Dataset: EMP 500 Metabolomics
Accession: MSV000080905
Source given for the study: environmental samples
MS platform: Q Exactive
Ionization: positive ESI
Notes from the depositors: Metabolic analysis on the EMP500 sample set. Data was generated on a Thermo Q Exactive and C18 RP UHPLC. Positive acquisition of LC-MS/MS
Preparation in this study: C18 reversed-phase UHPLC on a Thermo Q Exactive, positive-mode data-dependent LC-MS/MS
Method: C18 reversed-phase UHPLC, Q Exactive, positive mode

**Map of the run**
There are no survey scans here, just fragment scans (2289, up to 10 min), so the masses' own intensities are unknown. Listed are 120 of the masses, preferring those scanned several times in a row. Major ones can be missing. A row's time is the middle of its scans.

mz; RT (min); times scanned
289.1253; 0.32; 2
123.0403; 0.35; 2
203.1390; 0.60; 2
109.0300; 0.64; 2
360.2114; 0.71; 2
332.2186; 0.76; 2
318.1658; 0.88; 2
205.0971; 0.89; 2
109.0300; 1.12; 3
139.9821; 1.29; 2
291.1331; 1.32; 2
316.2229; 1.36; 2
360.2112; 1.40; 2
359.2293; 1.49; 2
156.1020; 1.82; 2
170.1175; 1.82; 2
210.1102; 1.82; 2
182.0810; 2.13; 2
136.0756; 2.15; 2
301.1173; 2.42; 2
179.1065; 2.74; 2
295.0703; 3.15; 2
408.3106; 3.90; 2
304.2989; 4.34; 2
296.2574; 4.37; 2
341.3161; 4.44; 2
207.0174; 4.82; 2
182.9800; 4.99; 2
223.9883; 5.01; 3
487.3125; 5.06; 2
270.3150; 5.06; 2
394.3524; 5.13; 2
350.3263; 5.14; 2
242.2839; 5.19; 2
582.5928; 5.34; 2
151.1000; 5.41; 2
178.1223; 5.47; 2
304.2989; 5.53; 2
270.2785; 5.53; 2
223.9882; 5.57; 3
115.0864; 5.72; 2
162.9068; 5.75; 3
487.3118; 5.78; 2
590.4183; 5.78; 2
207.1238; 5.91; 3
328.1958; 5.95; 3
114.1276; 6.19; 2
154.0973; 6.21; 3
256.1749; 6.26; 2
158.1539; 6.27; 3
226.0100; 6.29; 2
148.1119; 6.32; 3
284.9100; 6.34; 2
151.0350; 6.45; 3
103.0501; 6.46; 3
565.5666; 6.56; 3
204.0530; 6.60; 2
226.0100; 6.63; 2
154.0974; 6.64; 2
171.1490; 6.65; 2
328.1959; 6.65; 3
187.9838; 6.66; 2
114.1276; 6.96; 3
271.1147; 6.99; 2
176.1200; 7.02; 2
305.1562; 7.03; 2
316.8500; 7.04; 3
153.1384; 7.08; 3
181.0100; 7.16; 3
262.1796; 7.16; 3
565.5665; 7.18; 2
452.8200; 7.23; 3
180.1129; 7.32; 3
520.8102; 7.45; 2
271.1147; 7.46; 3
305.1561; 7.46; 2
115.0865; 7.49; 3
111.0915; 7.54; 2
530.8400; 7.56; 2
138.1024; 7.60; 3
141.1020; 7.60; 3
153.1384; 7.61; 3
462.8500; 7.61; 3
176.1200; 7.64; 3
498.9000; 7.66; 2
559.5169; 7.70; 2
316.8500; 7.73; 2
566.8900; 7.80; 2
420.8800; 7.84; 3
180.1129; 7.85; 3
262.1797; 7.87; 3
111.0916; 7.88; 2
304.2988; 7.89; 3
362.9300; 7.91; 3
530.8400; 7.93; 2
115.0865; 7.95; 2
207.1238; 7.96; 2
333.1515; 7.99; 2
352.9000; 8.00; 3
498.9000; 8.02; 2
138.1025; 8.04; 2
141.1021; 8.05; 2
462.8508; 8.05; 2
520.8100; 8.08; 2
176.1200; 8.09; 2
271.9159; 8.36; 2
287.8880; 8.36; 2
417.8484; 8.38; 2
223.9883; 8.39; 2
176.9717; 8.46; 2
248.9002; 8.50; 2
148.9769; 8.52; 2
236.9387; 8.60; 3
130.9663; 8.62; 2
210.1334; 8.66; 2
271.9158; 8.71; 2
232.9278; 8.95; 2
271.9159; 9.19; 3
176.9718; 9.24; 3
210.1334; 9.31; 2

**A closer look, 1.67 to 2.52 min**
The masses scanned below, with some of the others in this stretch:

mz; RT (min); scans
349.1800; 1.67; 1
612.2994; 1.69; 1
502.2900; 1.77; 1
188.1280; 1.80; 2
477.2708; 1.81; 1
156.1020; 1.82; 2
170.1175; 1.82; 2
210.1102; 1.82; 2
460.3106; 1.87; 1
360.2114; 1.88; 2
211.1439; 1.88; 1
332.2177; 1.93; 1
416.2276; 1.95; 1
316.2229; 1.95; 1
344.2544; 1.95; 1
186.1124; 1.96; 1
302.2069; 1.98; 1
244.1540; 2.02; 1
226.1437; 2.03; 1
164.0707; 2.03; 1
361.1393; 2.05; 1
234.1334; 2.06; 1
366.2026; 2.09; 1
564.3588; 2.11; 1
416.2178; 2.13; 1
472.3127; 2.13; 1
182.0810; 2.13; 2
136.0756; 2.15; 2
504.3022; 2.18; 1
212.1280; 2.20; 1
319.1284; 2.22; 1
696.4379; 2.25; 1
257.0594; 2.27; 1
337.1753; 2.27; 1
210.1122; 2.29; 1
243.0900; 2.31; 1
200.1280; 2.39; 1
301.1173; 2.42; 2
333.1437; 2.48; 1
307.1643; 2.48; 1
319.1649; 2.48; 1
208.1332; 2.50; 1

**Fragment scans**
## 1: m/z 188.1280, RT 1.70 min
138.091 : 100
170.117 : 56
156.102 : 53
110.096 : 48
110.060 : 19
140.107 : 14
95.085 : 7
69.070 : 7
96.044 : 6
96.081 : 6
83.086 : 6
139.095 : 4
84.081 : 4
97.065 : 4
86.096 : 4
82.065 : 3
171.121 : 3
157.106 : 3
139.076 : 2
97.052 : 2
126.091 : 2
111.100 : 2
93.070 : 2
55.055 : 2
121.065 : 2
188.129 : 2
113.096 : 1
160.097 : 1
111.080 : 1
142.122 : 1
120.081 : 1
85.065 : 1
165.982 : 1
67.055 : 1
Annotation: The ion is C9H18NO3+.
Assigned peaks:
69.070 = C5H9+ (C4H9NO3 lost)
83.086 = C6H11+ (C3H7NO3 lost)
84.081 = C5H10N+ (C4H8O3 lost)
95.085 = C7H11+ (C2H7NO3 lost)
96.044 = C5H6NO+
96.081 = C6H10N+ (C3H8O3 lost)
110.060 = C6H8NO+
110.096 = C7H12N+ (C2H6O3 lost)
138.091 = C8H12NO+
140.107 = C8H14NO+ (CH4O2 lost)
156.102 = C8H14NO2+ (CH4O lost)
170.117 = C9H16NO2+ (H2O lost)
188.129 = precursor

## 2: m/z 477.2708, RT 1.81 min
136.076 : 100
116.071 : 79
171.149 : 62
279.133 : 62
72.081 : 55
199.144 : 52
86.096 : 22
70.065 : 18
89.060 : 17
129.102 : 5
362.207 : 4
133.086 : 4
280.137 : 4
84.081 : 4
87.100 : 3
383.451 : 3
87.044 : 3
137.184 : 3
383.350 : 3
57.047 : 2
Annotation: C24H37N4O6+; most likely C24H36N4O6 as [M+H]+. No structure assigned. Likely class: Polypeptides.
Chance of each structure for C24H36N4O6 [M+H]+:
CC(C)C(N)C(=O)NC(C(=O)NC(Cc1ccc(O)cc1)C(=O)N1CCCC1C(=O)O)C(C)C (in silico), p=19%
something else, p=81%
Assigned peaks:
70.065 = C4H8N+
72.081 = C4H10N+
86.096 = C5H12N+
116.071 = C5H10NO2+
129.102 = C6H13N2O+
136.076 = C8H10NO+
171.149 = C9H19N2O+
199.144 = C10H19N2O2+
279.133 = C14H19N2O4+ (C10H18N2O2 lost)
362.207 = C19H28N3O4+ (C5H9NO2 lost)

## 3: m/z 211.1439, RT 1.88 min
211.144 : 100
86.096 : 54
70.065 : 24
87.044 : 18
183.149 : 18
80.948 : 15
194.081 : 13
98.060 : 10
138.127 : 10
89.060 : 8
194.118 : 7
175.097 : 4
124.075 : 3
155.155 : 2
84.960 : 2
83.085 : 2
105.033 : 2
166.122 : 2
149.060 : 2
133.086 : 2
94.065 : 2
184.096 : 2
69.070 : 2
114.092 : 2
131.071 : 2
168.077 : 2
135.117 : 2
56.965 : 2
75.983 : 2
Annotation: [M+H]+ of C11H18N2O2. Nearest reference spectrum Cyclo(proline-leucine), CC(C)CC1N=C(O)C2CCCN2C1=O; the fit is partial, so an isomer is as likely.
Assigned peaks:
70.065 = C4H8N+ (C7H11NO2 lost)
86.096 = C5H12N+ (C6H7NO2 lost)
98.060 = C5H8NO+ (C6H11NO lost)
114.092 = C6H12NO+ (C5H7NO lost)
138.127 = C9H16N+ (C2H3NO2 lost)
155.155 = C9H19N2+ (C2O2 lost)
183.149 = C10H19N2O+ (CO lost)
194.118 = C11H16NO2+ (NH3 lost)
211.144 = precursor

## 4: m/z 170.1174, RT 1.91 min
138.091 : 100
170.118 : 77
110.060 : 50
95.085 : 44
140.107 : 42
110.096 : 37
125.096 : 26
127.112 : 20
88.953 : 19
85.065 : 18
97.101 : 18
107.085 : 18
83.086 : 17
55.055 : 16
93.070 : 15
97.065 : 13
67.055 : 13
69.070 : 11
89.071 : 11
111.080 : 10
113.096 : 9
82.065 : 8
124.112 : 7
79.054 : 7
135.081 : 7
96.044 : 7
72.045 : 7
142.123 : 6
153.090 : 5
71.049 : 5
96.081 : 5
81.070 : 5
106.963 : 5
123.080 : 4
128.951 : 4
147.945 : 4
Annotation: The ion is C9H16NO2+.
Assigned peaks:
55.055 = C4H7+ (C5H9NO2 lost)
67.055 = C5H7+ (C4H9NO2 lost)
69.070 = C5H9+ (C4H7NO2 lost)
71.049 = C4H7O+ (C5H9NO lost)
72.045 = C3H6NO+ (C6H10O lost)
79.054 = C6H7+ (C3H9NO2 lost)
81.070 = C6H9+ (C3H7NO2 lost)
82.065 = C5H8N+ (C4H8O2 lost)
83.086 = C6H11+ (C3H5NO2 lost)
85.065 = C5H9O+ (C4H7NO lost)
93.070 = C7H9+ (C2H7NO2 lost)
95.085 = C7H11+ (C2H5NO2 lost)
96.044 = C5H6NO+ (C4H10O lost)
96.081 = C6H10N+ (C3H6O2 lost)
97.065 = C6H9O+ (C3H7NO lost)
97.101 = C7H13+ (C2H3NO2 lost)
107.085 = C8H11+ (CH5NO2 lost)
110.060 = C6H8NO+ (C3H8O lost)
110.096 = C7H12N+ (C2H4O2 lost)
111.080 = C7H11O+ (C2H5NO lost)
113.096 = C7H13O+ (C2H3NO lost)
123.080 = C8H11O+ (CH5NO lost)
124.112 = C8H14N+ (CH2O2 lost)
125.096 = C8H13O+ (CH3NO lost)
127.112 = C8H15O+ (HNCO lost)
135.081 = C9H11O+ (H2O + NH3 lost)
138.091 = C8H12NO+ (CH4O lost)
140.107 = C8H14NO+ (CH2O lost)
142.123 = C8H16NO+ (CO lost)
153.090 = C9H13O2+ (NH3 lost)
170.118 = precursor

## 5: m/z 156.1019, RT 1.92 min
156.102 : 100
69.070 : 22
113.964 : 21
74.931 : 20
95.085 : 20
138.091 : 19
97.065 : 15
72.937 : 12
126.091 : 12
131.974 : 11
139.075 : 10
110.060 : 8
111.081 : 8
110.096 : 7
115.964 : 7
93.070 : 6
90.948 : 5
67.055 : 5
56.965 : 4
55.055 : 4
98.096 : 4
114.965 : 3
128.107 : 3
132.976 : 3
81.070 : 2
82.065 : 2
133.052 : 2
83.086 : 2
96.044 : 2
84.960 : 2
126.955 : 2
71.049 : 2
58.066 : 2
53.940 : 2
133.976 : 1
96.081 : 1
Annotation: The ion is C8H14NO2+. Possibly formed in the source.
Assigned peaks:
55.055 = C4H7+ (C4H7NO2 lost)
58.066 = C3H8N+ (C5H6O2 lost)
67.055 = C5H7+ (C3H7NO2 lost)
69.070 = C5H9+ (C3H5NO2 lost)
71.049 = C4H7O+ (C4H7NO lost)
81.070 = C6H9+ (C2H5NO2 lost)
82.065 = C5H8N+ (C3H6O2 lost)
83.086 = C6H11+ (C2H3NO2 lost)
93.070 = C7H9+ (CH5NO2 lost)
95.085 = C7H11+ (CH3NO2 lost)
96.044 = C5H6NO+ (C3H8O lost)
96.081 = C6H10N+ (C2H4O2 lost)
97.065 = C6H9O+ (C2H5NO lost)
98.096 = C6H12N+ (C2H2O2 lost)
110.060 = C6H8NO+ (C2H6O lost)
110.096 = C7H12N+ (CH2O2 lost)
111.081 = C7H11O+ (CH3NO lost)
126.091 = C7H12NO+ (CH2O lost)
128.107 = C7H14NO+ (CO lost)
138.091 = C8H12NO+ (H2O lost)
139.075 = C8H11O2+ (NH3 lost)
156.102 = precursor

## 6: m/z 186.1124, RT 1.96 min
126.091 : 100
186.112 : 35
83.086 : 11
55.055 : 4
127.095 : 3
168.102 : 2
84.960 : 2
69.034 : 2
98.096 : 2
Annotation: The ion is C9H16NO3+.
Assigned peaks:
55.055 = C4H7+ (C5H9NO3 lost)
83.086 = C6H11+ (C3H5NO3 lost)
126.091 = C7H12NO+ (C2H4O2 lost)
186.112 = precursor

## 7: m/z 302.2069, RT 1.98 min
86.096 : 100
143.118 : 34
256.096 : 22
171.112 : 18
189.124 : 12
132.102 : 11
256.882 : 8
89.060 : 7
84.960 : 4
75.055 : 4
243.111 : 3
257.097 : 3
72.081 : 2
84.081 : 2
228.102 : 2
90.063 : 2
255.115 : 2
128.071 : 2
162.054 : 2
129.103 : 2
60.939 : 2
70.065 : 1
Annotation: C14H28N3O4+; most likely C14H27N3O4 as [M+H]+. No structure assigned.
Chance of each structure for C14H27N3O4 [M+H]+:
Gly-Ile-Ile, CCC(C)C(NC(=O)C(NC(=O)CN)C(C)CC)C(=O)O, p=17%
Gly-Leu-Ile, CCC(C)C(NC(=O)C(CC(C)C)NC(=O)CN)C(=O)O, p=5%
Gly-Ile-Leu, CCC(C)C(NC(=O)CN)C(=O)NC(CC(C)C)C(=O)O, p=4%
something else, p=74%
Assigned peaks:
86.096 = C5H12N+
132.102 = C6H14NO2+ (C8H14N2O2 lost)
143.118 = C7H15N2O+ (C7H13NO3 lost)
171.112 = C8H15N2O2+ (C6H13NO2 lost)
189.124 = C8H17N2O3+ (C6H11NO lost)

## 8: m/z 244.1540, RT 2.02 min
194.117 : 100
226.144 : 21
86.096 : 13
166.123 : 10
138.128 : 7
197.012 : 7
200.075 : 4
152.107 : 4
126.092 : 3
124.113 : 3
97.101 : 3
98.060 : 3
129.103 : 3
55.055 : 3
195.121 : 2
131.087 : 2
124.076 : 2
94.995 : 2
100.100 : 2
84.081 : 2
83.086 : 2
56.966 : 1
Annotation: The ion is C12H22NO4+.
Assigned peaks:
86.096 = C5H12N+ (C7H10O4 lost)
138.128 = C9H16N+ (C3H6O4 lost)
166.123 = C10H16NO+ (C2H6O3 lost)
194.117 = C11H16NO2+
226.144 = C12H20NO3+ (H2O lost)

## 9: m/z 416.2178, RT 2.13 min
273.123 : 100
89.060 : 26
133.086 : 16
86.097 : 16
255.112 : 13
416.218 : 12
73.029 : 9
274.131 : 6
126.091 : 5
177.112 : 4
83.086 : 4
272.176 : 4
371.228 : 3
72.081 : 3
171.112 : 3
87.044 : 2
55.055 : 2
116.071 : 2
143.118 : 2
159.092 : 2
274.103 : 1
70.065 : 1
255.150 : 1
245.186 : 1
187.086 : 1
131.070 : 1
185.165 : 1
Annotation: Formula candidates: C22H30N3O5+, score 0.73. If right, neutral C22H29N3O5, [M+H]+. Under C22H30N3O5+: peaks explained: 273.123 C15H17N2O3+, 255.112 C15H15N2O2+, 126.091 C7H12NO+, 86.097 C5H12N+, 83.086 C6H11+, 73.029 C3H5O2+.

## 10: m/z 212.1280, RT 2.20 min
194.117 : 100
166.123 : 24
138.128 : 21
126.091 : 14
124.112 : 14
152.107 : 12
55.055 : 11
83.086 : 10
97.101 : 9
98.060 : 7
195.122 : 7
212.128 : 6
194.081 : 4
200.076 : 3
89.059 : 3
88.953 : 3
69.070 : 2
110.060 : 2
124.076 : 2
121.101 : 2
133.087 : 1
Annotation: C11H18NO3+; most likely C11H17NO3 as [M+H]+. No structure assigned.
Assigned peaks:
55.055 = C4H7+ (C7H11NO3 lost)
83.086 = C6H11+ (C5H7NO3 lost)
97.101 = C7H13+ (C4H5NO3 lost)
98.060 = C5H8NO+ (C6H10O2 lost)
124.112 = C8H14N+ (C3H4O3 lost)
126.091 = C7H12NO+ (C4H6O2 lost)
138.128 = C9H16N+ (C2H2O3 lost)
152.107 = C9H14NO+ (C2H4O2 lost)
166.123 = C10H16NO+ (CH2O2 lost)
194.117 = C11H16NO2+ (H2O lost)
212.128 = precursor

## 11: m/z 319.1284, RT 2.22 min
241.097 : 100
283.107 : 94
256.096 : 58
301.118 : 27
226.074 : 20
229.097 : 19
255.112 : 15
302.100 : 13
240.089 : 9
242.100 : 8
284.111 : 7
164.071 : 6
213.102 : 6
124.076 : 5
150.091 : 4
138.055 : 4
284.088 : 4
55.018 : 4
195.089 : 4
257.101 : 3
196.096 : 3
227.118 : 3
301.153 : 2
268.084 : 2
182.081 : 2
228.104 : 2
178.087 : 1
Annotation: C16H19N2O5+; most likely C16H18N2O5 as [M+H]+. No structure assigned.
Chance of each structure for C16H18N2O5 [M+H]+:
C=CC1=C(C)C(=O)NC1(O)C=C1NC(=O)C(CCC(=O)O)=C1C, p=19%
C=CC1=C(C)C(=O)NC1=CC1(O)NC(=O)C(CCC(=O)O)=C1C, p=8%
C=CC1=C(C)C(O)(C=C2NC(=O)C(CCC(=O)O)=C2C)NC1=O, p=6%
something else, p=67%
Assigned peaks:
55.018 = C3H3O+
124.076 = C7H10NO+ (C9H9NO4 lost)
138.055 = C7H8NO2+ (C9H11NO3 lost)
150.091 = C9H12NO+ (C7H7NO4 lost)
164.071 = C9H10NO2+ (C7H9NO3 lost)
213.102 = C13H13N2O+ (C3H6O4 lost)
226.074 = C13H10N2O2+•
229.097 = C13H13N2O2+ (C3H6O3 lost)
241.097 = C14H13N2O2+ (C2H6O3 lost)
255.112 = C15H15N2O2+ (CH2O2 + H2O lost)
256.096 = C15H14NO3+ (CH5NO2 lost)
283.107 = C16H15N2O3+ (2 H2O lost)
301.118 = C16H17N2O4+ (H2O lost)

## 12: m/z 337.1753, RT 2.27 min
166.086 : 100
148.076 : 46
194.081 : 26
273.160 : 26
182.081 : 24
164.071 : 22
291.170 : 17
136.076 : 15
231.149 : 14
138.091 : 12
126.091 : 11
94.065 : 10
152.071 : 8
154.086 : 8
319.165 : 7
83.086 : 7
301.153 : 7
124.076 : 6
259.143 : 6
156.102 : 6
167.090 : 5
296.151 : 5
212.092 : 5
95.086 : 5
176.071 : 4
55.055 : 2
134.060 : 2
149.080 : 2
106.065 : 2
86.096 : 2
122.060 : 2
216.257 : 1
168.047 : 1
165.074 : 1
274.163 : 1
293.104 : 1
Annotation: C17H25N2O5+; most likely C17H24N2O5 as [M+H]+. No structure assigned.
Assigned peaks:
83.086 = C6H11+
94.065 = C6H8N+
95.086 = C7H11+
124.076 = C7H10NO+
126.091 = C7H12NO+
136.076 = C8H10NO+
138.091 = C8H12NO+ (C9H13NO4 lost)
148.076 = C9H10NO+ (C8H15NO4 lost)
152.071 = C8H10NO2+ (C9H15NO3 lost)
154.086 = C8H12NO2+ (C9H13NO3 lost)
156.102 = C8H14NO2+ (C9H11NO3 lost)
164.071 = C9H10NO2+ (C8H15NO3 lost)
166.086 = C9H12NO2+ (C8H13NO3 lost)
176.071 = C10H10NO2+ (C7H15NO3 lost)
182.081 = C9H12NO3+ (C8H13NO2 lost)
194.081 = C10H12NO3+ (C7H13NO2 lost)
212.092 = C10H14NO4+ (C7H11NO lost)
231.149 = C14H19N2O+ (C3H6O4 lost)
259.143 = C15H19N2O2+ (C2H6O3 lost)
273.160 = C16H21N2O2+ (CH2O2 + H2O lost)
291.170 = C16H23N2O3+ (CH2O2 lost)
296.151 = C15H22NO5+ (C2H3N lost)
319.165 = C17H23N2O4+ (H2O lost)

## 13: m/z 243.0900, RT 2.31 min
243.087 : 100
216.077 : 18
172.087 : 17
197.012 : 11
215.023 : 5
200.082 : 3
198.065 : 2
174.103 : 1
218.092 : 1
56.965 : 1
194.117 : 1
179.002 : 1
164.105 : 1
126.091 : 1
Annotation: No confident match or formula.

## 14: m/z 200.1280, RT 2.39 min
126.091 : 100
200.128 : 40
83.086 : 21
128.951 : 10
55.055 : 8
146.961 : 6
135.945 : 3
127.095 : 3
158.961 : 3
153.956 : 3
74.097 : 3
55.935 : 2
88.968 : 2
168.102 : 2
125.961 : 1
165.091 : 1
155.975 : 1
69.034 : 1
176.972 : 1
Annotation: C10H18NO3+; most likely C10H17NO3 as [M+H]+. No structure assigned.
Assigned peaks:
55.055 = C4H7+ (C6H11NO3 lost)
83.086 = C6H11+ (C4H7NO3 lost)
126.091 = C7H12NO+ (C3H6O2 lost)
200.128 = precursor

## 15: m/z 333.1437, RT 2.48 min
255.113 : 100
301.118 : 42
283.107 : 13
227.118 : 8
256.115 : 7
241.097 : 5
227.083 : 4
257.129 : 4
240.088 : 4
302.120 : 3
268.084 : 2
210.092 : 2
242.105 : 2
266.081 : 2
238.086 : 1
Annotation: C17H21N2O5+; most likely C17H20N2O5 as [M+H]+. No structure assigned.
Assigned peaks:
227.118 = C14H15N2O+ (C3H6O4 lost)
241.097 = C14H13N2O2+ (C3H8O3 lost)
255.113 = C15H15N2O2+ (C2H6O3 lost)
283.107 = C16H15N2O3+
301.118 = C16H17N2O4+ (CH4O lost)

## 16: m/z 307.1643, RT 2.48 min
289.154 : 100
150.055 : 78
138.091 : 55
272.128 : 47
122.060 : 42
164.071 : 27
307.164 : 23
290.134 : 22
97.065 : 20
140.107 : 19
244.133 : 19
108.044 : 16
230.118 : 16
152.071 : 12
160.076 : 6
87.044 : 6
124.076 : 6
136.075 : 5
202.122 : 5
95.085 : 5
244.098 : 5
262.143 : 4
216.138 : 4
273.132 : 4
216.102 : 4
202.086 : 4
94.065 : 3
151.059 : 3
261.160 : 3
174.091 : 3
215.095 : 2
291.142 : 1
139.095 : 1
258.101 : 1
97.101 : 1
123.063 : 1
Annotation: The ion is C16H23N2O4+.
Assigned peaks:
87.044 = C4H7O2+
95.085 = C7H11+
97.065 = C6H9O+
108.044 = C6H6NO+ (C10H17NO3 lost)
122.060 = C7H8NO+ (C9H15NO3 lost)
124.076 = C7H10NO+ (C9H13NO3 lost)
136.075 = C8H10NO+ (C8H13NO3 lost)
138.091 = C8H12NO+ (C8H11NO3 lost)
140.107 = C8H14NO+ (C8H9NO3 lost)
150.055 = C8H8NO2+ (C8H15NO2 lost)
152.071 = C8H10NO2+ (C8H13NO2 lost)
160.076 = C10H10NO+ (C6H13NO3 lost)
164.071 = C9H10NO2+ (C7H13NO2 lost)
202.122 = C13H16NO+ (C3H7NO3 lost)
216.138 = C14H18NO+ (C2H5NO3 lost)
230.118 = C14H16NO2+ (C2H7NO2 lost)
244.098 = C14H14NO3+
244.133 = C15H18NO2+ (CH5NO2 lost)
262.143 = C15H20NO3+ (CH3NO lost)
272.128 = C16H18NO3+ (H2O + NH3 lost)
289.154 = C16H21N2O3+ (H2O lost)
307.164 = precursor

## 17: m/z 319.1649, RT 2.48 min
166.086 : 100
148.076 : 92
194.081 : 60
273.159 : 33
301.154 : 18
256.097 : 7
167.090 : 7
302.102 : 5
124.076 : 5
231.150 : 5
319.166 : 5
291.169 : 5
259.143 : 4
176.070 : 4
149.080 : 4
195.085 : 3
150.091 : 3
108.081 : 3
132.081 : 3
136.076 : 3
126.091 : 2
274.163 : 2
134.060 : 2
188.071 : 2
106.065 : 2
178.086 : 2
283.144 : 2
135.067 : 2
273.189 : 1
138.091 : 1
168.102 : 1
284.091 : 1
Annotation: C17H23N2O4+; most likely C17H22N2O4 as [M+H]+. No structure assigned.
Assigned peaks:
124.076 = C7H10NO+ (C10H13NO3 lost)
148.076 = C9H10NO+ (C8H13NO3 lost)
166.086 = C9H12NO2+ (C8H11NO2 lost)
194.081 = C10H12NO3+ (C7H11NO lost)
231.150 = C14H19N2O+ (C3H4O3 lost)
256.097 = C15H14NO3+
259.143 = C15H19N2O2+ (C2H4O2 lost)
273.159 = C16H21N2O2+ (CH2O2 lost)
301.154 = C17H21N2O3+ (H2O lost)
319.166 = precursor

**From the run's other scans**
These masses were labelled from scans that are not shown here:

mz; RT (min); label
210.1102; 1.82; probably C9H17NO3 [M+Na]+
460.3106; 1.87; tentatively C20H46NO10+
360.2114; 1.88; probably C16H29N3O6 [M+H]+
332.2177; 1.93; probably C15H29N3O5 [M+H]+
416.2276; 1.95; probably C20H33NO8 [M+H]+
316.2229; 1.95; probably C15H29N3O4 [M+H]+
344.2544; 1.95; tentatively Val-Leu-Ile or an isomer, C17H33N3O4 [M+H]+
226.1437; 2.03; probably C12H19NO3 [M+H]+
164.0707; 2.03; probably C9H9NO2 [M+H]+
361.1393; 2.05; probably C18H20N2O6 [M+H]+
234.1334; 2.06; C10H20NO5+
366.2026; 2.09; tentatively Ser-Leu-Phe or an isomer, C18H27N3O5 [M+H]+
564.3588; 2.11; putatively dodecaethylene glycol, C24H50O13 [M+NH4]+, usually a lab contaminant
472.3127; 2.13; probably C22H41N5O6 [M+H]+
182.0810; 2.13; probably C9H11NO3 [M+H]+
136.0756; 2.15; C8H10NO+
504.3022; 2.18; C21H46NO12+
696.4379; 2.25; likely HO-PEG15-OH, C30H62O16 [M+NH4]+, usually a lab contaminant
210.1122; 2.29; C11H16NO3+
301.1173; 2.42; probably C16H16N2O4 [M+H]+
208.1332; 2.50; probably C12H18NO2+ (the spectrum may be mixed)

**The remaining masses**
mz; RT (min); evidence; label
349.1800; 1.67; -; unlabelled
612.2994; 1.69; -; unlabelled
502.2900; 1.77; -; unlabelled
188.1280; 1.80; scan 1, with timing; probably [M+H]+ of the molecule that gives 210.1102 (C9H17NO3)
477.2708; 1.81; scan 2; probably C24H36N4O6 [M+H]+
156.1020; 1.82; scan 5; C8H14NO2+
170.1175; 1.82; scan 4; C9H16NO2+
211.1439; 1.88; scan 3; tentatively Cyclo(proline-leucine) or an isomer, C11H18N2O2 [M+H]+
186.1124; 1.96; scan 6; C9H16NO3+
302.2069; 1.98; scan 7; probably C14H27N3O4 [M+H]+
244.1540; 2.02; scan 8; C12H22NO4+
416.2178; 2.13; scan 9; unlabelled
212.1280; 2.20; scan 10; probably C11H17NO3 [M+H]+
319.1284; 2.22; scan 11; probably C16H18N2O5 [M+H]+
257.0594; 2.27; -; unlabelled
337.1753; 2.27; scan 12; probably C17H24N2O5 [M+H]+
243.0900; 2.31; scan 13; unlabelled
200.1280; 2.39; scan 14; probably C10H17NO3 [M+H]+
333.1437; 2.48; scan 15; probably C17H20N2O5 [M+H]+
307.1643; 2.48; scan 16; C16H23N2O4+
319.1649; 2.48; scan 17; probably C17H22N2O4 [M+H]+

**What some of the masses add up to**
- At 1.82 min, 2 masses probably come from one molecule, C9H17NO3: 210.1102 [M+Na]+ and 188.1280 [M+H]+.